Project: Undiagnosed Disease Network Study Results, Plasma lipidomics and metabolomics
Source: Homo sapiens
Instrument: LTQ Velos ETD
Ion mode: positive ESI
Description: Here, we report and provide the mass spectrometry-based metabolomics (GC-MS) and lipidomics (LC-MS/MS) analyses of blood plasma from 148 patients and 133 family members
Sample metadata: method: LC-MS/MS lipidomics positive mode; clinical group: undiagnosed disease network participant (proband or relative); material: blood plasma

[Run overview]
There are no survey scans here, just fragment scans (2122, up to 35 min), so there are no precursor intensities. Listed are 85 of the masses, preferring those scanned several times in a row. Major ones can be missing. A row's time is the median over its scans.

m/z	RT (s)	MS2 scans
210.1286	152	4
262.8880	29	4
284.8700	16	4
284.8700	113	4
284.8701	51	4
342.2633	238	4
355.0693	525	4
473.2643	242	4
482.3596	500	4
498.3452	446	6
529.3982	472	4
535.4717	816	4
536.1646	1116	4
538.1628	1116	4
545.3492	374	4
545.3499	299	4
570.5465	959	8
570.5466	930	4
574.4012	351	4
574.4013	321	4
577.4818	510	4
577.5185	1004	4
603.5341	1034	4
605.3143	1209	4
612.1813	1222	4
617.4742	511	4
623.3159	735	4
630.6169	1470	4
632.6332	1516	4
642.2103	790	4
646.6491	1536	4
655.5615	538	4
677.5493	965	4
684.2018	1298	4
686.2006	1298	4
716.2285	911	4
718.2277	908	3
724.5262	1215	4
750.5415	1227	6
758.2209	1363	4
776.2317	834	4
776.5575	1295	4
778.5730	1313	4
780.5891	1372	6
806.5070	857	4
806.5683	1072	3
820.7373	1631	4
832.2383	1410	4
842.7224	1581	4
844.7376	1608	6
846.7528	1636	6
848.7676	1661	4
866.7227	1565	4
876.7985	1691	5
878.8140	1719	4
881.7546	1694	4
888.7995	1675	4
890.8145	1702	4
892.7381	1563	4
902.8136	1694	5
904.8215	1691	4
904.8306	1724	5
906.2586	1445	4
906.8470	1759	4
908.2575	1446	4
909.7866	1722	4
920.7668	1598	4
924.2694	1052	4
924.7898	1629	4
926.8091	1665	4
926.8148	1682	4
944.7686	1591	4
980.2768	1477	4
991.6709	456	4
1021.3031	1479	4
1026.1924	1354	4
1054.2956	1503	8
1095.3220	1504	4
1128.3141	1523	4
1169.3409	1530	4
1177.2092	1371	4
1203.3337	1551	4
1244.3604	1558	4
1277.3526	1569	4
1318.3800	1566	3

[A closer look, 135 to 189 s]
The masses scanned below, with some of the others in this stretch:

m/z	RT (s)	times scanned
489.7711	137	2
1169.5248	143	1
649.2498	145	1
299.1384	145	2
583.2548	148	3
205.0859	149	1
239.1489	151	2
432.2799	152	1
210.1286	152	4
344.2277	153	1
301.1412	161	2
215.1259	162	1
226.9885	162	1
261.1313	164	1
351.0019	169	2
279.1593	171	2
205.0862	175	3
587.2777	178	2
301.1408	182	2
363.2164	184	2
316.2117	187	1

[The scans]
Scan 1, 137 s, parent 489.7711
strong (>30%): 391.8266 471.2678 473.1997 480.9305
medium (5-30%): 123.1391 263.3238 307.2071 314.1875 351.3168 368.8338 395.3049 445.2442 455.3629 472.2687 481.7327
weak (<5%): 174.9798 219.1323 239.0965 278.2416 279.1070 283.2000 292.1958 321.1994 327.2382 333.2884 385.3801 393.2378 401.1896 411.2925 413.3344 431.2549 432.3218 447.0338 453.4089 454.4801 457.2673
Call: Reads as inorganic or metal-containing ion. This scan alone may not settle the call.

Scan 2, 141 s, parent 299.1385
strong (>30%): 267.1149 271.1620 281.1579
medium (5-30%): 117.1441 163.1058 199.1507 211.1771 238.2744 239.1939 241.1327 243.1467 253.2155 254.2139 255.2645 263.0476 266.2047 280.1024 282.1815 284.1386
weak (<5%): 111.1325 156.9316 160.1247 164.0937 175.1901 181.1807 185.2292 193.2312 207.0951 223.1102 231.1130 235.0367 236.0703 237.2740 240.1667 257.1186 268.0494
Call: Tentative composition C17H19N2O3+. This scan alone may not settle the call. Much of the strong signal is not assigned to this ion.

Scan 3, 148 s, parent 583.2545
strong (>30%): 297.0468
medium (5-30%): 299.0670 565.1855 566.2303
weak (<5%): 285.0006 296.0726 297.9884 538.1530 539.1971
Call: Tentative composition C33H35N4O6+. This scan alone may not settle the call.

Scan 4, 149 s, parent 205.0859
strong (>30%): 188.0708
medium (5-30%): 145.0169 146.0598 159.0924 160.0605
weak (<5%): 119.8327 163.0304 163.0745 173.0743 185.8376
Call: Tentative composition C12H13O3+. This scan alone may not settle the call. Much of the strong signal is not assigned to this ion.

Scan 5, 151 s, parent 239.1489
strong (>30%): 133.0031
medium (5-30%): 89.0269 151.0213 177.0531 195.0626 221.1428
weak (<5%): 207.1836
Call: Composition C10H23O6+; not identified further. This scan alone may not settle the call. Much of the strong signal is not assigned to this ion.

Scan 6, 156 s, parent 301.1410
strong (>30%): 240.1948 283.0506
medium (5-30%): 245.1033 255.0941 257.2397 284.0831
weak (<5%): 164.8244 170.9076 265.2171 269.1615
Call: Tentative composition C16H22NaO4+. This scan alone may not settle the call. Much of the strong signal is not assigned to this ion.

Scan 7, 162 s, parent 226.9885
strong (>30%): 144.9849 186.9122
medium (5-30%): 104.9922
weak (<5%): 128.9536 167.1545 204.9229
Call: Reads as inorganic or metal-containing ion.

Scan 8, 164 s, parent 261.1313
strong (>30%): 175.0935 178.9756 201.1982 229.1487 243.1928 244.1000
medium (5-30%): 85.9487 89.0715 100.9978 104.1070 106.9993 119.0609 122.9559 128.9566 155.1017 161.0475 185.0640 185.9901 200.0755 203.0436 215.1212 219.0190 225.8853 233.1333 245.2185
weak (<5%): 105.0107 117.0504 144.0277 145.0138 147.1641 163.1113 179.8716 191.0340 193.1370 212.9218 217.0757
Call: Fragments with one fitting formula: 119.0609 C7H7N2+, 104.1070 C5H14NO+, 89.0715 C3H9N2O+.

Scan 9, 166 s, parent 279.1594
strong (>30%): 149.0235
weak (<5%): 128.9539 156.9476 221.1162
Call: C16H23O4+; most likely C16H22O4 as [M+H]+. No structure assigned. Likely class: Benzene and substituted derivatives.
Fragment ions:
- 149.0235 C8H5O3+

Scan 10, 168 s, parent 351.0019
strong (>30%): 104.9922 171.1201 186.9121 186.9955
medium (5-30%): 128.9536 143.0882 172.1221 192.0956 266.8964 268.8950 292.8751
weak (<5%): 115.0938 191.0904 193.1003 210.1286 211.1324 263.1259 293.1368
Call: Probably not a sample metabolite as such: salt cluster ion, C8H12O8Na5+. This scan alone may not settle the call.

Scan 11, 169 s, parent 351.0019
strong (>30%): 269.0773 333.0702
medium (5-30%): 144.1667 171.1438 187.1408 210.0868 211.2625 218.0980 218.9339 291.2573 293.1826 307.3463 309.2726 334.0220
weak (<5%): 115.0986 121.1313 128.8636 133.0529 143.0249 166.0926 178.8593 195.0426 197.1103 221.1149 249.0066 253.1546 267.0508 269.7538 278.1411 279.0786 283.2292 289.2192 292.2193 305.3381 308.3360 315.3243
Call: Probably not a sample metabolite as such: salt cluster ion, C8H12O8Na5+. This scan alone may not settle the call.

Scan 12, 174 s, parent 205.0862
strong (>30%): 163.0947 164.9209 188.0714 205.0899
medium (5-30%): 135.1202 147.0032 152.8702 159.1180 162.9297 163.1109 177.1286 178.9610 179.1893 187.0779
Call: Reads as inorganic or metal-containing ion. This scan alone may not settle the call.

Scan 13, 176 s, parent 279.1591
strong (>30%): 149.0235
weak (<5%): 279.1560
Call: C16H23O4+; most likely C16H22O4 as [M+H]+. No structure assigned. Likely class: Benzene and substituted derivatives.
Fragment ions:
- 279.1560 C16H23O4+ (precursor)
- 149.0235 C8H5O3+
Chance of each structure for C16H22O4 [M+H]+:
- 27% Dibutyl phthalate, CCCCOC(=O)c1ccccc1C(=O)OCCCC
- 6% Octyl hydrogen phthalate, CCCCCCCCOC(=O)c1ccccc1C(=O)O
- 5% Diisobutyl phthalate, CC(C)COC(=O)c1ccccc1C(=O)OCC(C)C
- 62% something else

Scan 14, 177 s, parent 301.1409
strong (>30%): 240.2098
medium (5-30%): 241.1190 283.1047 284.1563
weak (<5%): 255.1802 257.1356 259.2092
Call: Composition C16H22NaO4+; not identified further. Another ion of the same compound would help confirm this. Much of the strong signal is not assigned to this ion.

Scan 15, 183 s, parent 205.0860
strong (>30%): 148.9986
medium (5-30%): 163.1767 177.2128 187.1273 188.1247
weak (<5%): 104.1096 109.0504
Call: Tentative composition C12H13O3+. This scan alone may not settle the call. Much of the strong signal is not assigned to this ion.

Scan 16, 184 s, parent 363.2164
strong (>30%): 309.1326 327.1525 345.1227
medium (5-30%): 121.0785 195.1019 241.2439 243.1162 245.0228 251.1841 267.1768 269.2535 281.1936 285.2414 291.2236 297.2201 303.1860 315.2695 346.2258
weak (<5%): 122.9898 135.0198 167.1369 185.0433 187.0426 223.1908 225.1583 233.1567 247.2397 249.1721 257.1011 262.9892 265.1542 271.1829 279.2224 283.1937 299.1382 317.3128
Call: Composition C21H31O5+; not identified further. This scan alone may not settle the call. Much of the strong signal is not assigned to this ion.

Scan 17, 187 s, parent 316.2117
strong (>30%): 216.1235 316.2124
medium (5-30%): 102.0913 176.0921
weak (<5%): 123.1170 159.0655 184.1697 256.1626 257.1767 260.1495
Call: [M+H]+ of C16H29NO5; best candidate, uncertain: COC(=O)CCC(=O)OCCN1C(C)(C)CC(O)CC1(C)C.
Fragment ions:
- 316.2124 C16H30NO5+ (precursor)
- 260.1495 C12H22NO5+ (C4H8 lost)
- 216.1235 C10H18NO4+
- 176.0921 C7H14NO4+
- 159.0655 C7H11O4+
- 123.1170 C9H15+
- 102.0913 C5H12NO+
Chance of each structure for C16H29NO5 [M+H]+:
- 64% COC(=O)CCC(=O)OCCN1C(C)(C)CC(O)CC1(C)C
- 6% C=C(CC(=O)OC)OOCCN1C(C)(C)CC(O)CC1(C)C
- 3% COC(=O)CCC(=O)OCCN1C(C)(C)CCC(O)C1(C)C
- 27% something else

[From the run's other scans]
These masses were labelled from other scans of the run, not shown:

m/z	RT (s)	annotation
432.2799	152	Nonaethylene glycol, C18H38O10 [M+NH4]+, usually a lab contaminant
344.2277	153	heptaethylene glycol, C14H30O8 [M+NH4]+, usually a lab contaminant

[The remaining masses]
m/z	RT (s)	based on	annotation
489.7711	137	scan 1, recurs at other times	probably an inorganic or metal-containing ion (perhaps background, or a peak's tail)
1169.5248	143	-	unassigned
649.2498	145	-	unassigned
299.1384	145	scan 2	tentatively C17H19N2O3+ (the spectrum may be mixed)
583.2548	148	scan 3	tentatively C33H35N4O6+
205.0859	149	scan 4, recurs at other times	tentatively C12H13O3+ (the spectrum may be mixed) (perhaps background, or a peak's tail)
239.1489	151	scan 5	probably C10H23O6+ (the spectrum may be mixed)
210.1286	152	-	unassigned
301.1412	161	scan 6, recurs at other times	tentatively C16H22NaO4+ (the spectrum may be mixed) (perhaps background, or a peak's tail)
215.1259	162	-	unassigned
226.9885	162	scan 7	probably an inorganic or metal-containing ion
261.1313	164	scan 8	unassigned
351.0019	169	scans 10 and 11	probably a salt cluster ion
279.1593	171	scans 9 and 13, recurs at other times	probably C16H22O4 [M+H]+ (perhaps background, or a peak's tail)
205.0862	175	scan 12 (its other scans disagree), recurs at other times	probably an inorganic or metal-containing ion (perhaps background, or a peak's tail)
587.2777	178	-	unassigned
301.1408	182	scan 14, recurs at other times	probably C16H22NaO4+ (the spectrum may be mixed) (perhaps background, or a peak's tail)
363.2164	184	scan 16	probably C21H31O5+ (the spectrum may be mixed)
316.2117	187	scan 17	tentatively COC(=O)CCC(=O)OCCN1C(C)(C)CC(O)CC1(C)C, C16H29NO5 [M+H]+, usually a lab contaminant